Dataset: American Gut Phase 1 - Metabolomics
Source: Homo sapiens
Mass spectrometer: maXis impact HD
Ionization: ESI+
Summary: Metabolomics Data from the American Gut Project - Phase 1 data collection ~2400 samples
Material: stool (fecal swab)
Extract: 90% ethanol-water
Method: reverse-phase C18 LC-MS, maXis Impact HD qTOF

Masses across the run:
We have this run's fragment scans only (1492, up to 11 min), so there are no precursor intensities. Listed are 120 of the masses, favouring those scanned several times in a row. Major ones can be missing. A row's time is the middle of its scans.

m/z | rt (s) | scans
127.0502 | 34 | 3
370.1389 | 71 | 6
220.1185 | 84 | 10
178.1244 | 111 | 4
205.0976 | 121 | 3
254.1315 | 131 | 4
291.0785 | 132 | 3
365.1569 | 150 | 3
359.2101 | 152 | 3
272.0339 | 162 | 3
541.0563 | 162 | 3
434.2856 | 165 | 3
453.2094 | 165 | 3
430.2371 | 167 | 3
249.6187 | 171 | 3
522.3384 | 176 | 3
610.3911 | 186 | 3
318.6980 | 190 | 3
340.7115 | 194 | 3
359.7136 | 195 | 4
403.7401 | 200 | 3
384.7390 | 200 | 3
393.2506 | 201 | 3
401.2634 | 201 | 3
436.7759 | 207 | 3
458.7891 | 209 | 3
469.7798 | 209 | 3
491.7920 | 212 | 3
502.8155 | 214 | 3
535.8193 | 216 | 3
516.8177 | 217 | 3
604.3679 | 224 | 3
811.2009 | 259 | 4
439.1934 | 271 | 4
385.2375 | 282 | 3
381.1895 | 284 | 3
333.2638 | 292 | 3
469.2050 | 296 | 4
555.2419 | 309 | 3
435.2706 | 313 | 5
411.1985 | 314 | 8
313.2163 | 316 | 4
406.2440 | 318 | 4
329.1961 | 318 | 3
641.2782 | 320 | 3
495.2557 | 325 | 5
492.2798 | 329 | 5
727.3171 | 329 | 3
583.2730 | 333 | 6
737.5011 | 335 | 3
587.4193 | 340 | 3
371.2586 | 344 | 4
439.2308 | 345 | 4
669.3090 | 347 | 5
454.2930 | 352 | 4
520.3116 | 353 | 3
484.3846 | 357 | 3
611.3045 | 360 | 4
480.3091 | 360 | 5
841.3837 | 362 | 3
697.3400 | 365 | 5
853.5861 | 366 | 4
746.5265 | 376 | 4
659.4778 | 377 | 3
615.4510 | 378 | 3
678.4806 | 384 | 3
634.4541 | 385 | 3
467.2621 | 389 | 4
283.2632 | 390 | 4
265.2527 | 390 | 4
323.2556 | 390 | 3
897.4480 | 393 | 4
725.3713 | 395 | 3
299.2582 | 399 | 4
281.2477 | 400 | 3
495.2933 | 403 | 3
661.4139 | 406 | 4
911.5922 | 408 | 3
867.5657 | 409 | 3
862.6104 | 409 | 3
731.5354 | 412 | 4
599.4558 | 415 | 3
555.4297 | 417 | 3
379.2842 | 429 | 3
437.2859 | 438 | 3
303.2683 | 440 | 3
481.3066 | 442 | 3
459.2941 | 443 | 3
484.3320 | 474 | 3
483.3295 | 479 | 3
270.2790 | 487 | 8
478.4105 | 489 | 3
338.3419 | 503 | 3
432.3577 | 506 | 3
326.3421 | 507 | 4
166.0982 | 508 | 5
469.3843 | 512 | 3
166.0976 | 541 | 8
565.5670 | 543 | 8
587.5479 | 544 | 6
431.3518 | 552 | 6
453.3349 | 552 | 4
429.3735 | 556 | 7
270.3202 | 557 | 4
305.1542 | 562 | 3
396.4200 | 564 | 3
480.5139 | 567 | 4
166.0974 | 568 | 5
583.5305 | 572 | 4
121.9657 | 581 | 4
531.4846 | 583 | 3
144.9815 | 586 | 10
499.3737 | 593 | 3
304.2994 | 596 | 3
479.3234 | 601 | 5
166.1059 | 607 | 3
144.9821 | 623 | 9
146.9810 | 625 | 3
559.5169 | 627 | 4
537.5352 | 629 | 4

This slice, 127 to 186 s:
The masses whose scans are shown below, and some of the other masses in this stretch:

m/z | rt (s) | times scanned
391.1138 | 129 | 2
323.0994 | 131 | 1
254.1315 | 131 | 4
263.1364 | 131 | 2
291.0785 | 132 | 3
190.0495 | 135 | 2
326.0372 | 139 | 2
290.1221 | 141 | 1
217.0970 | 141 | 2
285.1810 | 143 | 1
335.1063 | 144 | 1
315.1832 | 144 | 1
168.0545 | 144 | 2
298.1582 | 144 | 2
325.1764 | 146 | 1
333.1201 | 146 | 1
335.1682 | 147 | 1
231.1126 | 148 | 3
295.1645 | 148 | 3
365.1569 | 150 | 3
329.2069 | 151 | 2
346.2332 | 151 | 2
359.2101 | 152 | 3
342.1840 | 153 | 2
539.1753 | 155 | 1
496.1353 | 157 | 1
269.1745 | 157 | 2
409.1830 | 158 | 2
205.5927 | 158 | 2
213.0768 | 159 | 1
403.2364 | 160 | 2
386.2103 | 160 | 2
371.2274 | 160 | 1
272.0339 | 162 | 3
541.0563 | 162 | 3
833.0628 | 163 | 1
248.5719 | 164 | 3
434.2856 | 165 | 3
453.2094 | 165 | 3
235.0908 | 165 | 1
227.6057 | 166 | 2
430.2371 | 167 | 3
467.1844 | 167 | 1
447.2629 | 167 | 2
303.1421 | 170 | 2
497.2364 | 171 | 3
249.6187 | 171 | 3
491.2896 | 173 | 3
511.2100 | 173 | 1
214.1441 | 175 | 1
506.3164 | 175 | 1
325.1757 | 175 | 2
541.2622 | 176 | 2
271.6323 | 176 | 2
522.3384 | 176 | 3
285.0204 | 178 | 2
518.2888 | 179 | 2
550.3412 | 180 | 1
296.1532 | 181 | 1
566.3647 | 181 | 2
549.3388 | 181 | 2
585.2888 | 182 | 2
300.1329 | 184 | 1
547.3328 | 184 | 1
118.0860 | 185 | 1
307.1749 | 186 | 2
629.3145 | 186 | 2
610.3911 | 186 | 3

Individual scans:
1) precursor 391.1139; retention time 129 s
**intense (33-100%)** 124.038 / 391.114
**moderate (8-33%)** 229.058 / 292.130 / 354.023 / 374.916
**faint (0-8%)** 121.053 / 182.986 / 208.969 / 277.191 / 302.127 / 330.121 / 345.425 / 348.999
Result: Ion formula probably C18H19N2O8+. A better scan would help confirm this.

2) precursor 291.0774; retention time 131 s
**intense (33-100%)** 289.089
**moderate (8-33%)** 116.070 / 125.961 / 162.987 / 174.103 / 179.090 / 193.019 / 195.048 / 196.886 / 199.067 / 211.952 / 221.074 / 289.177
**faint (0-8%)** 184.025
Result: No formula scored well. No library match.

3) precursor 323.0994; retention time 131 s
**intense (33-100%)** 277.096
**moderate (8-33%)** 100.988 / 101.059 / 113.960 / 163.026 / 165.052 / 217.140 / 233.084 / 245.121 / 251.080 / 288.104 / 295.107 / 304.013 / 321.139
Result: Ion formula probably C16H16N2NaO4+. A better scan would help confirm this. (p = 0.63).
Annotated peaks:
  101.059: C5H9O2+
  165.052: C7H10NaO3+
  233.084: C16H11NO+•
  277.096: C15H14N2NaO2+ loss of CH2O2
  295.107: C15H16N2NaO3+ loss of CO
Structure candidates for C16H16N2O4 [M+Na]+, most likely first:
  Phenmedipham, COC(=O)Nc1cccc(OC(=O)Nc2cccc(C)c2)c1 0.14
  something else 0.86

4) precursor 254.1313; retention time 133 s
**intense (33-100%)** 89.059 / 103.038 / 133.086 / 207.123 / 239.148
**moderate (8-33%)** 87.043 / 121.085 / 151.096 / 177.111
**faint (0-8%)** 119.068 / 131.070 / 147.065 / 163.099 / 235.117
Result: Reads as magnesium adduct ion (MgC8H21N3O3Na+). (p = 0.52)

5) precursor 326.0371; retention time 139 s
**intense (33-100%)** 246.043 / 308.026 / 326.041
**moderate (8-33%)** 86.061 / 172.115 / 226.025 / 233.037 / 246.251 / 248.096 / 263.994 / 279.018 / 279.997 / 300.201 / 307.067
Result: Losses from the precursor: H2O to 308.026. Fragments with one fitting formula: 86.061 C4H8NO+. No formula scored well. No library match.

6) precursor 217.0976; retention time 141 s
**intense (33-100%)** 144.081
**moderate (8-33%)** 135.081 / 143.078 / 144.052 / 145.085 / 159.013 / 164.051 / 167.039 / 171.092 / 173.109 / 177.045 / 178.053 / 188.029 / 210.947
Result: Losses from the precursor: CH2O2 to 171.092. Fragments with one fitting formula: 144.081 C10H10N+, 135.081 C9H11O+. Tentative formulas, best first: C12H13N2O2+, score 0.33; C9H14FN2O3+, score 0.10. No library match.

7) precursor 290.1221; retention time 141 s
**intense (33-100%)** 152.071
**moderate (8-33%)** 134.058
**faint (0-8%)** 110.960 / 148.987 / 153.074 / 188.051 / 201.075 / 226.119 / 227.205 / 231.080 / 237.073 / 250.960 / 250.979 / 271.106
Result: Fragments with one fitting formula: 152.071 C8H10NO2+. Tentative formulas, best first: C12H20NO7+, score 0.18. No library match.

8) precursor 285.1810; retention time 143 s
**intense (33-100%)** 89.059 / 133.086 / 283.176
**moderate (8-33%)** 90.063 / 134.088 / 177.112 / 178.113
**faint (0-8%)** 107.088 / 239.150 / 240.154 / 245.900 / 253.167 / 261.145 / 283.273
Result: Fragments with one fitting formula: 89.059 C4H9O2+. No formula scored well. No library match.

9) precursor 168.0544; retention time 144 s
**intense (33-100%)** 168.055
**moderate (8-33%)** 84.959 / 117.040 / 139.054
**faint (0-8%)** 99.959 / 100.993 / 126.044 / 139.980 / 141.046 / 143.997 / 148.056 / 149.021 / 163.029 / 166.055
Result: Losses from the precursor: C2H2O to 126.044. No formula scored well. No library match.

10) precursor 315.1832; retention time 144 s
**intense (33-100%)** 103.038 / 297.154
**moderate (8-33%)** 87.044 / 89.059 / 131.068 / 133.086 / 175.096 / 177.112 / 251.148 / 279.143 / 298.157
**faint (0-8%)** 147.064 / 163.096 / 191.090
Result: Reads as magnesium adduct ion (MgC15H31O3S+). (p = 0.50)

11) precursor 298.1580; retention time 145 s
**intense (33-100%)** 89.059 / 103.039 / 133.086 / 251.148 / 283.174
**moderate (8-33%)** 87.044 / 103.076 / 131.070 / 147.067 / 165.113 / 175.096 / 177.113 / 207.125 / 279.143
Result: Fragments with one fitting formula: 89.059 C4H9O2+, 87.044 C4H7O2+. No formula scored well. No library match.

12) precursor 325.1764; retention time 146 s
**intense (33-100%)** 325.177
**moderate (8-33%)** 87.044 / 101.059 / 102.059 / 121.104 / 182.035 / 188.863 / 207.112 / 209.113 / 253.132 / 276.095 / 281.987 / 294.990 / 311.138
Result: Ion formula probably C16H25N2O5+. A better scan would help confirm this.

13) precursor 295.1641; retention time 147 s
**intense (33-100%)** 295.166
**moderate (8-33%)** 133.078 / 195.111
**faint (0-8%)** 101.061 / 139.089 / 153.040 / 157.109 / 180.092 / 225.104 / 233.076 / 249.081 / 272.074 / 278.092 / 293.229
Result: Ion formula C15H23N2O4+; adduct and structure open. A better scan would help confirm this.

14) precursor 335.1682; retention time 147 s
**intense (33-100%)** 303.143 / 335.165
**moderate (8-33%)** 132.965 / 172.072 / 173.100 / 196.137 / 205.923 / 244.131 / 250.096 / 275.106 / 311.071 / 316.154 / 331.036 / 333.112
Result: Losses from the precursor: CH4O to 303.143. No formula scored well. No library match.

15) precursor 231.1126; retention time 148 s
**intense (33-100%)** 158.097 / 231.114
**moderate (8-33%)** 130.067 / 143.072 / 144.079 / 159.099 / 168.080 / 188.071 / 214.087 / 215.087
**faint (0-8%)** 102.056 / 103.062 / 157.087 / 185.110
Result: [M+H]+ of C13H14N2O2, probably Tetrahydroharman-3-carboxylic acid, CC1NC(C(=O)O)Cc2c1[nH]c1ccccc21. (p = 0.80). Class: Harmala alkaloids. A better scan would help confirm this.
Annotated peaks:
  102.056: C4H8NO2+
  158.097: C11H12N+ loss of C2H3NO2
  168.080: C12H10N+ loss of CH5NO2
  188.071: C11H10NO2+ loss of C2H5N
  231.114: precursor
Structure candidates for C13H14N2O2 [M+H]+, most likely first:
  Tetrahydroharman-3-carboxylic acid, CC1NC(C(=O)O)Cc2c1[nH]c1ccccc21 0.80
  something else 0.20

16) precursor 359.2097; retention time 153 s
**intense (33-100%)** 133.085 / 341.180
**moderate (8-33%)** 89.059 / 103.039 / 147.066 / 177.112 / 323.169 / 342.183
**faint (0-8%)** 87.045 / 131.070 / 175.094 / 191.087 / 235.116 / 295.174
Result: Reads as magnesium adduct ion (MgC17H35O4S+). (p = 0.81)

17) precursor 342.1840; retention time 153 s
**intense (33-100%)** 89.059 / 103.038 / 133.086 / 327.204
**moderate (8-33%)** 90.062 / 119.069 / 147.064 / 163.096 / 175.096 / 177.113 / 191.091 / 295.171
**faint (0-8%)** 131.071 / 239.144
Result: Reads as magnesium adduct ion (MgC18H28N3S+). (p = 0.64)

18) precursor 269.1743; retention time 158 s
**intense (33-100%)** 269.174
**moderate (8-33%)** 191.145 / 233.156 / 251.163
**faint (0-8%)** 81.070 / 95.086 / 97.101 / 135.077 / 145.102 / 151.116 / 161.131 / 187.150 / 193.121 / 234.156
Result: Ion formula C15H25O4+; adduct and structure open.

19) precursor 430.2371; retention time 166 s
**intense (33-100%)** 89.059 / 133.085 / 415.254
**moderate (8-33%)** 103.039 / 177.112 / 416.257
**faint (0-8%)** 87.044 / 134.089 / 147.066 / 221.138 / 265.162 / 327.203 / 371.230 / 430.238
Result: Fragments with one fitting formula: 103.039 C4H7O3+, 89.059 C4H9O2+. No formula scored well. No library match.

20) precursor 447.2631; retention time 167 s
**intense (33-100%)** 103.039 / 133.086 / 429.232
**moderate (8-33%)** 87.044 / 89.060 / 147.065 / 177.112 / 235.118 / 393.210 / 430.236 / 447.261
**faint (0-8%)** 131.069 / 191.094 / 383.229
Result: Fragments with one fitting formula: 103.039 C4H7O3+, 89.060 C4H9O2+, 87.044 C4H7O2+. No formula scored well. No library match.

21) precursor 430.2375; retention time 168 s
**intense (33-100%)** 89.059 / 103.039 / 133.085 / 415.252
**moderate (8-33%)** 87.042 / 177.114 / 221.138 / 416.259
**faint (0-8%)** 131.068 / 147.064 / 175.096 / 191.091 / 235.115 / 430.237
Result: Fragments with one fitting formula: 103.039 C4H7O3+, 89.059 C4H9O2+. No formula scored well. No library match.

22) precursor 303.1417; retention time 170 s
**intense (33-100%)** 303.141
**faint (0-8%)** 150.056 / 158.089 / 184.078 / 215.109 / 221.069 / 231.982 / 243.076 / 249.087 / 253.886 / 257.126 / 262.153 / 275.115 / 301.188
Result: Ion formula C12H24NaO7+; adduct and structure open. This ion alone may not settle the call.

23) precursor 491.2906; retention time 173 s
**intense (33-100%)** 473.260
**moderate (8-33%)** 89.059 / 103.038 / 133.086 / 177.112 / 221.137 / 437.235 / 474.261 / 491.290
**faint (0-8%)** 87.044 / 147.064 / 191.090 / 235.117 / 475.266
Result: Ion formula probably C28H44O5P+. This spectrum alone may not be enough to confirm it.

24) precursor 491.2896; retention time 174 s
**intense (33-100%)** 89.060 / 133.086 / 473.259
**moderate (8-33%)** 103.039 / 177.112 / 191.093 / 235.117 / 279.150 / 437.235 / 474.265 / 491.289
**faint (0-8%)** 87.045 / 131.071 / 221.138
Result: Ion formula probably C28H44O5P+. This spectrum alone may not be enough to confirm it.

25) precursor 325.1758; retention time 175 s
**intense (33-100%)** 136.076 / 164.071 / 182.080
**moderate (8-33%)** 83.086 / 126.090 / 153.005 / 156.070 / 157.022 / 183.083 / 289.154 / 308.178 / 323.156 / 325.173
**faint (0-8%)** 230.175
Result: Ion formula probably C16H25N2O5+. (p = 0.66).
Annotated peaks:
  83.086: C6H11+
  136.076: C8H10NO+
  164.071: C9H10NO2+
  182.080: C9H12NO3+
  289.154: C16H21N2O3+ loss of 2 H2O
  325.173: precursor

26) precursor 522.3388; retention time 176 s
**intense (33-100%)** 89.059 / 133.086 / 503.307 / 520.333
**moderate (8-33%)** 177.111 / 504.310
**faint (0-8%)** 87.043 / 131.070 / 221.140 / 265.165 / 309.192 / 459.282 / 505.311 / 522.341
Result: Fragments with one fitting formula: 89.059 C4H9O2+. No formula scored well. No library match.

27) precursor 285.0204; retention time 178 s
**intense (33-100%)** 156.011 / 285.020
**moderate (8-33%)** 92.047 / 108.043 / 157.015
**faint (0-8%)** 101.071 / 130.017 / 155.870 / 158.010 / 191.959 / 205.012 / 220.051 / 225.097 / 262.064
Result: [M+H]+ of C10H9ClN4O2S, probably Sulfachloropyridazine, Nc1ccc(S(=O)(=O)Nc2ccc(Cl)nn2)cc1. (p = 0.88). Class: Benzene and substituted derivatives.
Annotated peaks:
  108.043: C4H4N4+•
  156.011: C6H6NO2S+
  285.020: precursor
Structure candidates for C10H9ClN4O2S [M+H]+, most likely first:
  Sulfachloropyridazine, Nc1ccc(S(=O)(=O)Nc2ccc(Cl)nn2)cc1 0.88
  Sulfaclozine, Nc1ccc(S(=O)(=O)Nc2cncc(Cl)n2)cc1 0.04
  something else 0.08

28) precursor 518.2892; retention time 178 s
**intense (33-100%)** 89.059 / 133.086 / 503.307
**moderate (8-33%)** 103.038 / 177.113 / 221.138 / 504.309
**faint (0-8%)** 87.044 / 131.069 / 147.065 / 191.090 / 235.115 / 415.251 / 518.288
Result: Fragments with one fitting formula: 103.038 C4H7O3+, 89.059 C4H9O2+, 87.044 C4H7O2+. No formula scored well. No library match.

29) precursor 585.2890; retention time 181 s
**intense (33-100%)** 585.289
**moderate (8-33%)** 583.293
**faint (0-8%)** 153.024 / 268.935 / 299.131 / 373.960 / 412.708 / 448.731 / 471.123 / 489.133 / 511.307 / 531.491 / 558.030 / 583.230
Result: Ion formula probably C24H50KO13+. A better scan would help confirm this.

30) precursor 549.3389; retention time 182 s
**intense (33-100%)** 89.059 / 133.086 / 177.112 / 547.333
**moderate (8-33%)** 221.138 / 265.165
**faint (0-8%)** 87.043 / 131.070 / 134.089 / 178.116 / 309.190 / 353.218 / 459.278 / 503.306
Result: Fragments with one fitting formula: 89.059 C4H9O2+, 87.043 C4H7O2+. No formula scored well. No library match.

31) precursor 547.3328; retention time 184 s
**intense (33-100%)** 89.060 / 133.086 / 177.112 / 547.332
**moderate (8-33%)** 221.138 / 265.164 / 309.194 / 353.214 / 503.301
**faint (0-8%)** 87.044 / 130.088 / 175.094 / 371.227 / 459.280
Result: Tentatively dodecaethylene glycol, OCCOCCOCCOCCOCCOCCOCCOCCOCCOCCOCCOCCO (C24H50O13, [M+H]+). (p = 0.68). Class: Organooxygen compounds.
Annotated peaks:
  87.044: C4H7O2+
  89.060: C4H9O2+
  177.112: C8H17O4+
  221.138: C10H21O5+
  265.164: C12H25O6+
  371.227: C16H35O9+
  459.280: C20H43O11+ loss of C4H8O2
  547.332: precursor
Structure candidates for C24H50O13 [M+H]+, most likely first:
  dodecaethylene glycol, OCCOCCOCCOCCOCCOCCOCCOCCOCCOCCOCCOCCO 0.68
  something else 0.32

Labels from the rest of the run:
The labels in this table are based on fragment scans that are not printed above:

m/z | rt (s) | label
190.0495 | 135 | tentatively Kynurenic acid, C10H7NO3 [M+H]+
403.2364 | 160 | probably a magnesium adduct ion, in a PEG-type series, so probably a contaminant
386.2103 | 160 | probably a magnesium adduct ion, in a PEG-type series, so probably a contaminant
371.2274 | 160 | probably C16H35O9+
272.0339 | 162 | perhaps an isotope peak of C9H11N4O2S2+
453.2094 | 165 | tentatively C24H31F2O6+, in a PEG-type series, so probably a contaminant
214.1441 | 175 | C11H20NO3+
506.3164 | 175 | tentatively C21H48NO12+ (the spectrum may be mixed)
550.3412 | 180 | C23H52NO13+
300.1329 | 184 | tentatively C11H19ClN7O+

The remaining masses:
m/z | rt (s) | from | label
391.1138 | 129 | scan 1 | tentatively C18H19N2O8+
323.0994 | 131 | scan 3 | tentatively C16H16N2NaO4+
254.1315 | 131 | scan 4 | probably a magnesium adduct ion, in a PEG-type series, so probably a contaminant
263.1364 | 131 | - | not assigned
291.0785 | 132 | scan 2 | not assigned
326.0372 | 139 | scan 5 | not assigned
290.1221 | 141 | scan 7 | not assigned
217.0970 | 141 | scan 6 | not assigned
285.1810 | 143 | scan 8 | not assigned
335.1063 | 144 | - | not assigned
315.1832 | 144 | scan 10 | probably a magnesium adduct ion, in a PEG-type series, so probably a contaminant
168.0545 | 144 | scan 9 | not assigned
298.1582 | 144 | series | probably a PEG-type polymer or detergent, in a series 44.026 Da apart in neutral mass
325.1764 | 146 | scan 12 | tentatively C16H25N2O5+
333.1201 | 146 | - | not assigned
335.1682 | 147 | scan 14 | not assigned
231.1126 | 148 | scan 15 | likely Tetrahydroharman-3-carboxylic acid, C13H14N2O2 [M+H]+
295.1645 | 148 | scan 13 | probably C15H23N2O4+
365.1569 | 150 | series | probably a PEG-type polymer or detergent, in a series 44.026 Da apart in neutral mass
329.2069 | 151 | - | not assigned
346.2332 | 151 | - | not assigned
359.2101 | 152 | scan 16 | probably a magnesium adduct ion, in a PEG-type series, so probably a contaminant
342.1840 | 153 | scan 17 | probably a magnesium adduct ion, in a PEG-type series, so probably a contaminant
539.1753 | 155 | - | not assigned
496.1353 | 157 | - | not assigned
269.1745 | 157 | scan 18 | probably C15H25O4+
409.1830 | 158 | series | probably a PEG-type polymer or detergent, in a series 44.026 Da apart in neutral mass
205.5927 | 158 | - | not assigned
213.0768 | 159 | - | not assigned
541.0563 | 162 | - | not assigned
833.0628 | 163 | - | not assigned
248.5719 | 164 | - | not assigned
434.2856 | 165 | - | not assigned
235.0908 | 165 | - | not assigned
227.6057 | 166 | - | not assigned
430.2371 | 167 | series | probably a PEG-type polymer or detergent, in a series 44.026 Da apart in neutral mass
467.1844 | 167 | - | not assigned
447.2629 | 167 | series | probably a PEG-type polymer or detergent, in a series 44.026 Da apart in neutral mass
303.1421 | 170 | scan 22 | probably C12H24NaO7+
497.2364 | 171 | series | probably a PEG-type polymer or detergent, in a series 44.026 Da apart in neutral mass
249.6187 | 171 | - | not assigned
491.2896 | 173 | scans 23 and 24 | tentatively C28H44O5P+, in a PEG-type series, so probably a contaminant
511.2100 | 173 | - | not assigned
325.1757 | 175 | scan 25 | tentatively C16H25N2O5+
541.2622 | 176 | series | probably a PEG-type polymer or detergent, in a series 44.026 Da apart in neutral mass
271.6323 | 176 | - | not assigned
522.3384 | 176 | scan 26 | not assigned
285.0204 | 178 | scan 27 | likely Sulfachloropyridazine, C10H9ClN4O2S [M+H]+, often an added standard
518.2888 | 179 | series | probably a PEG-type polymer or detergent, in a series 44.026 Da apart in neutral mass
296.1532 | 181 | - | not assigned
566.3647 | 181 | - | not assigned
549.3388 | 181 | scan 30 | not assigned
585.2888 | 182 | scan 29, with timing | probably [M+K]+ of the molecule that gives 547.3328 (tentatively dodecaethylene glycol), usually a lab contaminant
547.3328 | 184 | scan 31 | tentatively dodecaethylene glycol, C24H50O13 [M+H]+, usually a lab contaminant
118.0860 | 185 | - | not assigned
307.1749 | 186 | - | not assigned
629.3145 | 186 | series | probably a PEG-type polymer or detergent, in a series 44.026 Da apart in neutral mass
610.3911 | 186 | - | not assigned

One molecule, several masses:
- At 184 s, 2 masses probably come from one molecule, tentatively dodecaethylene glycol (C24H50O13), usually a lab contaminant: 547.3328 [M+H]+ and 585.2888 [M+K]+.